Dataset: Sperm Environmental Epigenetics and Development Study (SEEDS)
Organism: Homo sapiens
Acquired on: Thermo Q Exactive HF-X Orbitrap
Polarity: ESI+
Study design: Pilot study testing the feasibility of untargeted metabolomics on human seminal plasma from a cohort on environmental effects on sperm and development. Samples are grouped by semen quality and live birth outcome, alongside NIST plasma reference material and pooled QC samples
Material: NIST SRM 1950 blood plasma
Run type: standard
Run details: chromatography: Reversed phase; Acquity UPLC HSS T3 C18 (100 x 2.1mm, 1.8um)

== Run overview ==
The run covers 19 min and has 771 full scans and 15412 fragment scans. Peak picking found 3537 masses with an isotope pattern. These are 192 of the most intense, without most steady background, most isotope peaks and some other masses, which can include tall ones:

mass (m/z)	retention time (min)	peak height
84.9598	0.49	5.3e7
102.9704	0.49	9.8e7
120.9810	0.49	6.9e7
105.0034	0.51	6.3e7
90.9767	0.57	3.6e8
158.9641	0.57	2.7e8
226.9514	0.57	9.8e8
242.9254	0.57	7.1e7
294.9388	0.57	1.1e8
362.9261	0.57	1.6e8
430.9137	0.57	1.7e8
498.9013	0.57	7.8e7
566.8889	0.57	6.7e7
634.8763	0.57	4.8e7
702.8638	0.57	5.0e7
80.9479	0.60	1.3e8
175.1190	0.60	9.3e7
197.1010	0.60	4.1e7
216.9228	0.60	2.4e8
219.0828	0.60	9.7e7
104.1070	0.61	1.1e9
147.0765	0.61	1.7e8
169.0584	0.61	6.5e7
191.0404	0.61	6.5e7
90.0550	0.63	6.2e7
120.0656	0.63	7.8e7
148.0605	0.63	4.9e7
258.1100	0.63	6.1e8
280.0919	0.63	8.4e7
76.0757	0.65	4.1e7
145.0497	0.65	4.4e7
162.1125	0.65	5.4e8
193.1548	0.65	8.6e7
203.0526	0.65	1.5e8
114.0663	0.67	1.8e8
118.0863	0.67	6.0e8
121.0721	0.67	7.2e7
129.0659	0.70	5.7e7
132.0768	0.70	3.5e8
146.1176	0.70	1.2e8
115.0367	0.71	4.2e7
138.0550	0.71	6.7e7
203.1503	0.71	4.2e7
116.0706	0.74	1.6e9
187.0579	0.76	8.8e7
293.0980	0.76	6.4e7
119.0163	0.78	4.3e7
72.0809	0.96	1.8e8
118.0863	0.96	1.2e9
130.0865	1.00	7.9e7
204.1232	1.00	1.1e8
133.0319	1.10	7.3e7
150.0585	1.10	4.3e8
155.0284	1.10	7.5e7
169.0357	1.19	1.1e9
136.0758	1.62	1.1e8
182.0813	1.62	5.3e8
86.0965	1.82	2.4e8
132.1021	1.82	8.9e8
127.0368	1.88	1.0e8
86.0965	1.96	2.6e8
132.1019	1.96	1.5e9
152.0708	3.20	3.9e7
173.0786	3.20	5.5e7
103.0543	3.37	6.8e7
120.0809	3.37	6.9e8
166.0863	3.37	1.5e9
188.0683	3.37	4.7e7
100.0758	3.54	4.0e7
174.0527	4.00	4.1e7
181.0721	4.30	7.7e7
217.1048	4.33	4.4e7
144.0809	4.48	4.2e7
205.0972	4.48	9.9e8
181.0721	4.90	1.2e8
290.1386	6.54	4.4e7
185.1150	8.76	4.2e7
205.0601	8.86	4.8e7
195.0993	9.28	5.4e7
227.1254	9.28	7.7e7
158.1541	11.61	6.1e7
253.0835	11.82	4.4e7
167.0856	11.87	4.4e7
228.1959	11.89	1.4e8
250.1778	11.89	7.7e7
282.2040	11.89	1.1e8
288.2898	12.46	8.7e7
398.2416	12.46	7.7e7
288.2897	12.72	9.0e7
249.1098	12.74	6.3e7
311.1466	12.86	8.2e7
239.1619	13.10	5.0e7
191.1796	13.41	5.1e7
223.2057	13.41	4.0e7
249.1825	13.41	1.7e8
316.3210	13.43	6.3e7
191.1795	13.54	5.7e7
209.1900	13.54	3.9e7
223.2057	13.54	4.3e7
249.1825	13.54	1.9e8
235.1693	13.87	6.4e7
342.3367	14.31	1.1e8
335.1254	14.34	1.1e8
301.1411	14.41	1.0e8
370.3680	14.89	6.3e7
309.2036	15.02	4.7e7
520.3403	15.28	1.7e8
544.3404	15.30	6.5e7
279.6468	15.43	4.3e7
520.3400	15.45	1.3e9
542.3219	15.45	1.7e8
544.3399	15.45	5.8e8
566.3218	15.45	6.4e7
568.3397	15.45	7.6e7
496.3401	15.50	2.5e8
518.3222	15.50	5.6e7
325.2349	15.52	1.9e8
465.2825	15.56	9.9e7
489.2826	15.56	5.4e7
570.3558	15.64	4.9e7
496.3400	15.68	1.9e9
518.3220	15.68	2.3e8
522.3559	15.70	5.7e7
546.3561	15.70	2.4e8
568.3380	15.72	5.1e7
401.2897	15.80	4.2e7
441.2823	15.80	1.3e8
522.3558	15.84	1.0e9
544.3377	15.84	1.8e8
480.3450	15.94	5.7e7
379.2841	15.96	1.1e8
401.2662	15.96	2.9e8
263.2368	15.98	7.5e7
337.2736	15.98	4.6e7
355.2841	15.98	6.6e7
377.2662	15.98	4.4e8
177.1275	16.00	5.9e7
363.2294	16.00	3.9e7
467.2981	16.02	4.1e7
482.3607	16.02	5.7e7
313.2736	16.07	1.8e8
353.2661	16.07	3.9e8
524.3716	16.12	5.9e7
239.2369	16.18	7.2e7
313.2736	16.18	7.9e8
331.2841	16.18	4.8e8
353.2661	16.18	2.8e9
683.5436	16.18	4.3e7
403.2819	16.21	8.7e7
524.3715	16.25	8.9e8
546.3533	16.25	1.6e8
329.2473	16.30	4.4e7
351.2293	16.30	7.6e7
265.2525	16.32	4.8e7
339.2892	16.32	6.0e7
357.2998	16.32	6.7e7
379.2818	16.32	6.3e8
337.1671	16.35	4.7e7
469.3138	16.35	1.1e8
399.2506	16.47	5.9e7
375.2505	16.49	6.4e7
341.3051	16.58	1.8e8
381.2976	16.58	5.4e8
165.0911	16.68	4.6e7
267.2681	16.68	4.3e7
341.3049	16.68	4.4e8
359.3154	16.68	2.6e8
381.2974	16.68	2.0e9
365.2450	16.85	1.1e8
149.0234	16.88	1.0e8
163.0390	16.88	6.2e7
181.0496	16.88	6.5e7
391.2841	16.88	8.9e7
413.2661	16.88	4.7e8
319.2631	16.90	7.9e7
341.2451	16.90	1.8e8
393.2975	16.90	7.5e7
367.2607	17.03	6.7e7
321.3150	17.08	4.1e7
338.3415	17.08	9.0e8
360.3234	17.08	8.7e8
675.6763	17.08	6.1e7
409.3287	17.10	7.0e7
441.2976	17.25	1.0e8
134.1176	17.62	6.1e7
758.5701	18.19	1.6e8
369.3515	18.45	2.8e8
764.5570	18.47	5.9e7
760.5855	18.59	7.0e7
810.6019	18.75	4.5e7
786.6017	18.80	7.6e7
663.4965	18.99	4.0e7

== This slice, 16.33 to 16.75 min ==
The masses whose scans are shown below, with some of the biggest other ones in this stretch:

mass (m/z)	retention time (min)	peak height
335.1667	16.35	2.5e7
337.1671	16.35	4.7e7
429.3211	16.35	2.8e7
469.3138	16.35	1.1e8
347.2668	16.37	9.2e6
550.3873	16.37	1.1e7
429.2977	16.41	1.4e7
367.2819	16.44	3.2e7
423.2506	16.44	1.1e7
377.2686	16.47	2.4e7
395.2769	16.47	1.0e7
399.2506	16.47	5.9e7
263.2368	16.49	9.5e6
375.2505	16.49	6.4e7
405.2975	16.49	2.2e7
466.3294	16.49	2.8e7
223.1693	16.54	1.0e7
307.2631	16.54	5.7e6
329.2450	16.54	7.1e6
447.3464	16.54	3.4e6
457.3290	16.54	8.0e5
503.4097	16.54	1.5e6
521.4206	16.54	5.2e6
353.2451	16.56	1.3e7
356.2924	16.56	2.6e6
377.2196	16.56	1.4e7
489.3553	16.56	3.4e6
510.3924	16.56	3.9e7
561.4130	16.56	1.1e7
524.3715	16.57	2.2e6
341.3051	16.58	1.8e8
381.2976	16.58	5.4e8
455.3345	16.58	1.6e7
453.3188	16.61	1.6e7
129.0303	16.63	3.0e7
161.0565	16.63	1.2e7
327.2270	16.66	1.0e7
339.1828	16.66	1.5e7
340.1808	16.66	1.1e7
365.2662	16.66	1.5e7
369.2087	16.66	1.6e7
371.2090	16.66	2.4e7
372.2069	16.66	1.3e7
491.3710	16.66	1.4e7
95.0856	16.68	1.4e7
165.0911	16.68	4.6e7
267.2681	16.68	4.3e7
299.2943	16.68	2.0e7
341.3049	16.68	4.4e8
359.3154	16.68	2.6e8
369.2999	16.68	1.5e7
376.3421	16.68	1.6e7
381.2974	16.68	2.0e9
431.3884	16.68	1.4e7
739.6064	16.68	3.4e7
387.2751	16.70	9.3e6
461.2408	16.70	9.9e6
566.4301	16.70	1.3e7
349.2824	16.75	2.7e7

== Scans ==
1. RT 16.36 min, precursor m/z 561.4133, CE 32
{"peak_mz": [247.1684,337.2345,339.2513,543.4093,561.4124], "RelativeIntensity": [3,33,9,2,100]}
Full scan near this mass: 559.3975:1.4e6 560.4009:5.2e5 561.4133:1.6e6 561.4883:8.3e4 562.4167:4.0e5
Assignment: Tentative composition C32H58NaO6+. This scan alone may not settle the call.
Assigned peaks: 337.2345 C18H34NaO4+; 339.2513 C18H36NaO4+; 561.4124 C32H58NaO6+ precursor

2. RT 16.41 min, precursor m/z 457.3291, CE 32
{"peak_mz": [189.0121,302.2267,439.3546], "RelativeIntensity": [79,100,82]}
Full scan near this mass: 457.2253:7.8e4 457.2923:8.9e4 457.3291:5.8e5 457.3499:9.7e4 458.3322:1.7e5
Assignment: Composition C27H46NaO4+; not identified further. Another ion of the same compound would help confirm this.

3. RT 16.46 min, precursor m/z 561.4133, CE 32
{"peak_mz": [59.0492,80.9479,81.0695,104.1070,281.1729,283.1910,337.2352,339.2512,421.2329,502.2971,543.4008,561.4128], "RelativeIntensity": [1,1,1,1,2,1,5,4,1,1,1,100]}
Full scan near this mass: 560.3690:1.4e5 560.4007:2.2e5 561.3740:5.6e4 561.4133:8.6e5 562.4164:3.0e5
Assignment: Tentative composition C32H58NaO6+. This scan alone may not settle the call.
Assigned peaks: 59.0492 C3H7O+; 81.0695 C6H9+; 281.1729 C14H26NaO4+; 283.1910 C16H27O4+; 337.2352 C18H34NaO4+; 339.2512 C18H36NaO4+; 543.4008 C32H56NaO5+ loss of H2O; 561.4128 C32H58NaO6+ precursor

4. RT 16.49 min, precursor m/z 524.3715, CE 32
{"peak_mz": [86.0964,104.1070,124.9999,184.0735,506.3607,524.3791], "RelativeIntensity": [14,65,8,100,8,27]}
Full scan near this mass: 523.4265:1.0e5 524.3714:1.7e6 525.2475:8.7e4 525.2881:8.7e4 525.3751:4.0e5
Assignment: Lipid: LPC 18:0 (C26H54NO7P, [M+H]+). Branching and the place of the chain on the backbone are not determined.
Assigned peaks: 86.0964 C5H12N+; 104.1070 C5H14NO+; 124.9999 C2H6O4P+; 184.0735 C5H15NO4P+; 506.3607 C26H53NO6P+ loss of H2O

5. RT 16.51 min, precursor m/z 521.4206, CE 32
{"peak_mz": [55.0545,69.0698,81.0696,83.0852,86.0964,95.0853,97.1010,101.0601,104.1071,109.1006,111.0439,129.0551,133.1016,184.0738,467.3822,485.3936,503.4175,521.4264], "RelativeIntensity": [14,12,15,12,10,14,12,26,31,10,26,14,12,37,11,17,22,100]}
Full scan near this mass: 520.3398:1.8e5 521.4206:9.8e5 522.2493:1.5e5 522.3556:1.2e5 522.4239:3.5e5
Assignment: Low-mass fragments fit 133.1016 C10H13+, 129.0551 C6H9O3+, 111.0439 C6H7O2+, 104.1071 C5H14NO+, 101.0601 C5H9O2+, 97.1010 C7H13+, 95.0853 C7H11+, 86.0964 C5H12N+, 83.0852 C6H11+, 81.0696 C6H9+, 69.0698 C5H9+, 55.0545 C4H7+. Commonly read as 104.1071 (choline), though other structures fit.

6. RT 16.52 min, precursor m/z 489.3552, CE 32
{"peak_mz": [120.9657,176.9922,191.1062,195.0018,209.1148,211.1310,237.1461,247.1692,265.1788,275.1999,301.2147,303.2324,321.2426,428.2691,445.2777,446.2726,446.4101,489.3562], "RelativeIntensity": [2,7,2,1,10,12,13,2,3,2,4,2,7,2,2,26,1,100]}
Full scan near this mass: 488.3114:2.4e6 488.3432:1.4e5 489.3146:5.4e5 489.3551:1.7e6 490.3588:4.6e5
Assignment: Tentative composition C28H50NaO5+. This scan alone may not settle the call.
Assigned peaks: 191.1062 C12H15O2+; 209.1148 C10H18NaO3+; 211.1310 C10H20NaO3+; 237.1461 C12H22NaO3+; 247.1692 C16H23O2+; 275.1999 C18H27O2+; 301.2147 C18H30NaO2+; 303.2324 C20H31O2+; 321.2426 C20H33O3+; 489.3562 C28H50NaO5+ precursor

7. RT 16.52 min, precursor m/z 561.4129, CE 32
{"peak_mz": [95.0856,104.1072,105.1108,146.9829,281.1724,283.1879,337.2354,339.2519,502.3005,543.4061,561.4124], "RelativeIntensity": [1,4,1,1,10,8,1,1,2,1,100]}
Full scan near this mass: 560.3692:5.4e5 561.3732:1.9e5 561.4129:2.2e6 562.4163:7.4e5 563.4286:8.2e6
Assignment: Tentative composition C32H58NaO6+. This scan alone may not settle the call.
Assigned peaks: 95.0856 C7H11+; 281.1724 C14H26NaO4+; 283.1879 C14H28NaO4+; 337.2354 C18H34NaO4+; 339.2519 C18H36NaO4+; 561.4124 C32H58NaO6+ precursor

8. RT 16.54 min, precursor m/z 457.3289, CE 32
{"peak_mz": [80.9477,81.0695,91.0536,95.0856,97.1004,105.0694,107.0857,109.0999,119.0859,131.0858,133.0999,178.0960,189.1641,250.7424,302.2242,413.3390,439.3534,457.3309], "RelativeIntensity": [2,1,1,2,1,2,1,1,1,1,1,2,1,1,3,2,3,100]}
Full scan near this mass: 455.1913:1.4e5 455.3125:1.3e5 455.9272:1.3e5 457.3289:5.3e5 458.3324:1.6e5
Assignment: Composition C27H46NaO4+; not identified further. Another ion of the same compound would help confirm this.
Assigned peaks: 81.0695 C6H9+; 91.0536 C7H7+; 95.0856 C7H11+; 97.1004 C7H13+; 105.0694 C8H9+; 107.0857 C8H11+; 119.0859 C9H11+; 131.0858 C10H11+; 189.1641 C14H21+; 302.2242 C20H30O2+•; 413.3390 C26H46NaO2+ loss of CO2; 457.3309 C27H46NaO4+ precursor

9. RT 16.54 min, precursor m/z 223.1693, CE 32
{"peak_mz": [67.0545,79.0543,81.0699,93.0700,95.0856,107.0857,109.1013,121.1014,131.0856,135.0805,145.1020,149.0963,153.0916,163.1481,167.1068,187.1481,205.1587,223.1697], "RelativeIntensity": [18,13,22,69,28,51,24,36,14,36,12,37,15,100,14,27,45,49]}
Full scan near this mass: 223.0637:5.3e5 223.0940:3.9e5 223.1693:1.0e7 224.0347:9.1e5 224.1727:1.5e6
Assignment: Composition C14H23O2+; not identified further.
Assigned peaks: 67.0545 C5H7+; 79.0543 C6H7+; 81.0699 C6H9+; 93.0700 C7H9+; 95.0856 C7H11+; 107.0857 C8H11+; 109.1013 C8H13+; 121.1014 C9H13+; 135.0805 C9H11O+ loss of C5H12O; 145.1020 C11H13+; 149.0963 C10H13O+ loss of C4H10O; 153.0916 C9H13O2+ loss of C5H10; 163.1481 C12H19+ loss of C2H4O2; 167.1068 C10H15O2+ loss of C4H8; 187.1481 C14H19+ loss of 2 H2O; 205.1587 C14H21O+ loss of H2O; 223.1697 C14H23O2+ precursor

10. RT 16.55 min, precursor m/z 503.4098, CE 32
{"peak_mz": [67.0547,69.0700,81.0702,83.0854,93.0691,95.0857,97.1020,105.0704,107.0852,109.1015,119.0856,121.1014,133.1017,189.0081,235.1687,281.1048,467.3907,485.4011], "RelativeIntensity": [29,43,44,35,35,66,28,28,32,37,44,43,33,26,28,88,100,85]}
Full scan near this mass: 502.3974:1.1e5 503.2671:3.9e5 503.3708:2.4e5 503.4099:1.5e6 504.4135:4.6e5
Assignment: Low-mass fragments fit 133.1017 C10H13+, 121.1014 C9H13+, 119.0856 C9H11+, 109.1015 C8H13+, 107.0852 C8H11+, 105.0704 C8H9+, 95.0857 C7H11+, 83.0854 C6H11+, 81.0702 C6H9+, 69.0700 C5H9+, 67.0547 C5H7+.

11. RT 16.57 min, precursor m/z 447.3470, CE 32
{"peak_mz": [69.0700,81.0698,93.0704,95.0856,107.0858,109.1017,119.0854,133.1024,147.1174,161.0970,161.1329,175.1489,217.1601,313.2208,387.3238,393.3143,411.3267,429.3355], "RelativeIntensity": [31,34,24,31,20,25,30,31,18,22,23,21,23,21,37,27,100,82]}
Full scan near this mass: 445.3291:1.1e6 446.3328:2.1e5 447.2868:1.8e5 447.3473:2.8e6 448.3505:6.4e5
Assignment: Mass differences fit H2O to 429.3355, 2 H2O to 411.3267. Low-mass fragments fit 161.1329 C12H17+, 147.1174 C11H15+, 119.0854 C9H11+, 109.1017 C8H13+, 107.0858 C8H11+, 95.0856 C7H11+, 93.0704 C7H9+, 81.0698 C6H9+, 69.0700 C5H9+.

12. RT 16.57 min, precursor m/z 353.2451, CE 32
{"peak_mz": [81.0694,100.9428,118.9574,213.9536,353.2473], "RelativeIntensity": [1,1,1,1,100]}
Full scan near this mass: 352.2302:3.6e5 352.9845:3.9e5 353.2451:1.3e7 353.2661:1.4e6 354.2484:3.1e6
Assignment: Composition C22H34NaO2+; not identified further. Another ion of the same compound would help confirm this.

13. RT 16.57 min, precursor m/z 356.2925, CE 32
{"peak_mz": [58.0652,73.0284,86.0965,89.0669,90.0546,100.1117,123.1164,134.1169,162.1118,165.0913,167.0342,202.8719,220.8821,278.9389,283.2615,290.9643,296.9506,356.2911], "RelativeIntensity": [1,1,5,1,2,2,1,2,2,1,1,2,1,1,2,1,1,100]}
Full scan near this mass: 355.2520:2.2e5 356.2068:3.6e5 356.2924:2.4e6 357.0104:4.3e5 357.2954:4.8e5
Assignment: Composition C22H39NNaO+; not identified further. Another ion of the same compound would help confirm this.

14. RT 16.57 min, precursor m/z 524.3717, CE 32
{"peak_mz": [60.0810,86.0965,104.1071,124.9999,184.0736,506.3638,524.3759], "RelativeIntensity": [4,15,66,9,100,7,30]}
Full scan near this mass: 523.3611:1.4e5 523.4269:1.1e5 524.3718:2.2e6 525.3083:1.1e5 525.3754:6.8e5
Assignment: Level 3: LPC 18:0 | C26H54NO7P | [M+H]+.
Assigned peaks: 60.0810 C3H10N+; 86.0965 C5H12N+; 104.1071 C5H14NO+; 124.9999 C2H6O4P+; 184.0736 C5H15NO4P+; 524.3759 C26H55NO7P+ precursor

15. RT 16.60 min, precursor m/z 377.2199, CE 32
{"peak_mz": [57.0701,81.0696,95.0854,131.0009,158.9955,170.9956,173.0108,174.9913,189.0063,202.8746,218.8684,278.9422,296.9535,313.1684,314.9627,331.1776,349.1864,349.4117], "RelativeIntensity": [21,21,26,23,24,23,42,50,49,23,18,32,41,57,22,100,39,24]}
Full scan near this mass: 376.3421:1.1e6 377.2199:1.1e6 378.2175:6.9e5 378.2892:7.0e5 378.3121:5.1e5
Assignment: Mass differences fit C2H6O to 331.1776. Low-mass fragments fit 95.0854 C7H11+, 81.0696 C6H9+, 57.0701 C4H9+. Ranked ion formulas (unconfirmed): C18H34ClN2O4+, score 0.13.

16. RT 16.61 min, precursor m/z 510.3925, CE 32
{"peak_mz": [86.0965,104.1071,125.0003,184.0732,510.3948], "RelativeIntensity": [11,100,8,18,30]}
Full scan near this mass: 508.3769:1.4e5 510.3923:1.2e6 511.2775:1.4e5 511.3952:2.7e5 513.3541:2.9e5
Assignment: LPC O-18:0, C26H56NO6P, [M+H]+ (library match).
Assigned peaks: 86.0965 C5H12N+; 104.1071 C5H14NO+; 125.0003 C2H6O4P+; 184.0732 C5H15NO4P+; 510.3948 C26H57NO6P+ precursor

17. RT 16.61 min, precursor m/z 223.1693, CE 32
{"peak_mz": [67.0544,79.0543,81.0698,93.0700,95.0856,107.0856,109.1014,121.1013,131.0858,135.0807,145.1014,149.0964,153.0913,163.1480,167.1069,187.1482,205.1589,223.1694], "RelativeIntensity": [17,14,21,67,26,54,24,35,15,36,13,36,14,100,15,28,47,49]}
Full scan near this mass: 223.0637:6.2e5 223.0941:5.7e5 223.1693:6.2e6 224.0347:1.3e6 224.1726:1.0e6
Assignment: Composition C14H23O2+; not identified further.
Assigned peaks: 67.0544 C5H7+; 79.0543 C6H7+; 81.0698 C6H9+; 93.0700 C7H9+; 95.0856 C7H11+; 107.0856 C8H11+; 109.1014 C8H13+; 121.1013 C9H13+; 135.0807 C9H11O+ loss of C5H12O; 145.1014 C11H13+; 149.0964 C10H13O+ loss of C4H10O; 153.0913 C9H13O2+ loss of C5H10; 163.1480 C12H19+ loss of C2H4O2; 167.1069 C10H15O2+ loss of C4H8; 187.1482 C14H19+ loss of 2 H2O; 205.1589 C14H21O+ loss of H2O; 223.1694 C14H23O2+ precursor

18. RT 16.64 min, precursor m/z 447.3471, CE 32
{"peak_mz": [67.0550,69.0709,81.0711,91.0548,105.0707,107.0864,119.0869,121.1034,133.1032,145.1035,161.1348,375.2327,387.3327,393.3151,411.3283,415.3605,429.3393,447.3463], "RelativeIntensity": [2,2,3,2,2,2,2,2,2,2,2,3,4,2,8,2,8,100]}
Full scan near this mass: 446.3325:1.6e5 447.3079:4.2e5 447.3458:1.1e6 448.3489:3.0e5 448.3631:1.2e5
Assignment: Composition C28H47O4+; not identified further. This scan alone may not settle the call.

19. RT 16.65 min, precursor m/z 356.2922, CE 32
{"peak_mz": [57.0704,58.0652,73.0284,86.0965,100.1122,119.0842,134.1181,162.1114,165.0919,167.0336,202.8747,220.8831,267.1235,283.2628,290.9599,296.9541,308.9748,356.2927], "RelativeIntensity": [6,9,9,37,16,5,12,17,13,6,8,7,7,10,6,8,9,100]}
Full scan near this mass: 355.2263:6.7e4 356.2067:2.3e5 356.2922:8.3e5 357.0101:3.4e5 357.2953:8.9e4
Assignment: Composition C22H39NNaO+; not identified further. Another ion of the same compound would help confirm this.

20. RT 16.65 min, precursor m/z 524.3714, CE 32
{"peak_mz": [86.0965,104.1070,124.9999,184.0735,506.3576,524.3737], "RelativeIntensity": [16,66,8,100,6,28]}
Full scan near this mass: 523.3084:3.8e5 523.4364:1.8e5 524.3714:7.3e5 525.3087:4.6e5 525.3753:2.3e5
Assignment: Lipid: LPC 18:0 (C26H54NO7P, [M+H]+). Branching and the place of the chain on the backbone are not determined.
Assigned peaks: 86.0965 C5H12N+; 104.1070 C5H14NO+; 124.9999 C2H6O4P+; 184.0735 C5H15NO4P+; 524.3737 C26H55NO7P+ precursor

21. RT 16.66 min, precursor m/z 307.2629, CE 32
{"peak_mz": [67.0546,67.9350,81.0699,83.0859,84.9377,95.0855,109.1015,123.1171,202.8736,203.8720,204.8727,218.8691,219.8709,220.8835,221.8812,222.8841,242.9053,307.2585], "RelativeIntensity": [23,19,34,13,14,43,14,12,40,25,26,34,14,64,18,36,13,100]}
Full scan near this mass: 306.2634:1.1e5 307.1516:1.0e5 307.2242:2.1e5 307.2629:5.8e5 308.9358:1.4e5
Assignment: Low-mass fragments fit 123.1171 C9H15+, 109.1015 C8H13+, 95.0855 C7H11+, 83.0859 C6H11+, 81.0699 C6H9+, 67.0546 C5H7+.

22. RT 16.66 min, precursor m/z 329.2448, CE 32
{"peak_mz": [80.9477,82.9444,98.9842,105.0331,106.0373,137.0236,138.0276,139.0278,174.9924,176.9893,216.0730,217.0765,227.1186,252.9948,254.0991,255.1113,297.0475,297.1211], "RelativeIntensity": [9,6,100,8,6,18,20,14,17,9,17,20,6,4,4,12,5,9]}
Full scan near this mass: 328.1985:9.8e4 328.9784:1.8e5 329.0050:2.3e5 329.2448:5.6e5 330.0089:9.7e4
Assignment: Composition C20H34NaO2+; not identified further. Another ion of the same compound would help confirm this.

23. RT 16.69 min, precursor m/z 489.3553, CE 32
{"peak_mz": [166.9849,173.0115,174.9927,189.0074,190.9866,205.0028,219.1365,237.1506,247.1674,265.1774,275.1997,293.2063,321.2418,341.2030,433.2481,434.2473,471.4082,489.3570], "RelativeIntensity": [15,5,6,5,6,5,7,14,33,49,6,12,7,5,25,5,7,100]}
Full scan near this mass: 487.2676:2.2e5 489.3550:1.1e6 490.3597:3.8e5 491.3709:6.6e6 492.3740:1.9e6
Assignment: No annotation.

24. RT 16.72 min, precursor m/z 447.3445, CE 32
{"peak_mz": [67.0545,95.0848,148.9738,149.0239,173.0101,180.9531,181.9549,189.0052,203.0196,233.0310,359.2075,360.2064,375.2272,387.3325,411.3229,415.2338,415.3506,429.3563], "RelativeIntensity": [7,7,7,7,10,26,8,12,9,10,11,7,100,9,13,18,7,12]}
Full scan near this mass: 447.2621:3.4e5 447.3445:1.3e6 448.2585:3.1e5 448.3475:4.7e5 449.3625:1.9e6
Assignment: Mass differences fit 2 H2O to 411.3229. Low-mass fragments fit 67.0545 C5H7+.

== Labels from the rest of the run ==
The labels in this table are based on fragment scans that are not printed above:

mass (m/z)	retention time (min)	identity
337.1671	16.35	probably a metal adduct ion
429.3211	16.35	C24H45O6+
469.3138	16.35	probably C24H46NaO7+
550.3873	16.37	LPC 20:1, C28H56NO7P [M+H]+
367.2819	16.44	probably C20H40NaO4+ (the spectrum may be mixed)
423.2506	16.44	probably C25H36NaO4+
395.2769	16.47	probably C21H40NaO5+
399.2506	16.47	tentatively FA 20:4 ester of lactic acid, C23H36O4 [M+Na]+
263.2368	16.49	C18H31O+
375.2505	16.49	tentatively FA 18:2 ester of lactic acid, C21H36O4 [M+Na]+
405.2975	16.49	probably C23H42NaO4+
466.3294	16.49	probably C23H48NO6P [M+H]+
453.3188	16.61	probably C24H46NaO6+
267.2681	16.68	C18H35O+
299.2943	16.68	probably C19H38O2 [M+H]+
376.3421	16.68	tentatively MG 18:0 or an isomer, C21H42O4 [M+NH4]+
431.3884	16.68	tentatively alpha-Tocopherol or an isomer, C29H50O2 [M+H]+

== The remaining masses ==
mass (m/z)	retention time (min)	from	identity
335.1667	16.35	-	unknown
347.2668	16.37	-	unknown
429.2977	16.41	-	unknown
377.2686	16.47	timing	probably [M+H]+ of the molecule that gives 399.2506 (tentatively FA 20:4 ester of lactic acid)
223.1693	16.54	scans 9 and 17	C14H23O2+
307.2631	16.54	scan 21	unknown
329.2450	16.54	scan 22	probably C20H34NaO2+
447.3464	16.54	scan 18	probably C28H47O4+
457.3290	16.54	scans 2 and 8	probably C27H46NaO4+
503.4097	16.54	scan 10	unknown
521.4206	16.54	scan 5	unknown
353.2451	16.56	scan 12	probably C22H34NaO2+
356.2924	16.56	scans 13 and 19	probably C22H39NNaO+
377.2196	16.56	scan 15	unknown
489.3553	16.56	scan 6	tentatively C28H50NaO5+
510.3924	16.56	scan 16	putatively LPC O-18:0, C26H56NO6P [M+H]+
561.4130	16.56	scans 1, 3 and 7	tentatively C32H58NaO6+
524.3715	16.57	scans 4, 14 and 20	LPC 18:0, C26H54NO7P [M+H]+
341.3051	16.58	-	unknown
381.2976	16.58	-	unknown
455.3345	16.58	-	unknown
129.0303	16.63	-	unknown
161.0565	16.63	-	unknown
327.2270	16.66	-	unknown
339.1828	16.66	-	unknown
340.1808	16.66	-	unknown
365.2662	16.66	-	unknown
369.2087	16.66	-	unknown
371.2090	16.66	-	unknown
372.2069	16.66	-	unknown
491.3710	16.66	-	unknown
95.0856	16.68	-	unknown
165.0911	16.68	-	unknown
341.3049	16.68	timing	probably [M+H-H2O]+ of the molecule that gives 376.3421 (tentatively MG 18:0 or an isomer)
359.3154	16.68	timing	probably [M+H]+ of the molecule that gives 376.3421 (tentatively MG 18:0 or an isomer)
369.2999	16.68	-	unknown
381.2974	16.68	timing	probably [M+Na]+ of the molecule that gives 376.3421 (tentatively MG 18:0 or an isomer)
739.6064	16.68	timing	probably [2M+Na]+ of the molecule that gives 376.3421 (tentatively MG 18:0 or an isomer)
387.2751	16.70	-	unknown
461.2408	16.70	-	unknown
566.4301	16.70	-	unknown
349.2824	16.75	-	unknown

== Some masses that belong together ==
- At 16.47 min, 2 masses probably come from one molecule, tentatively FA 20:4 ester of lactic acid (C23H36O4): 399.2506 [M+Na]+ and 377.2686 [M+H]+.
- At 16.68 min, 5 masses probably come from one molecule, tentatively MG 18:0 or an isomer (C21H42O4): 376.3421 [M+NH4]+, 359.3154 [M+H]+, 381.2974 [M+Na]+, 341.3049 [M+H-H2O]+ and 739.6064 [2M+Na]+.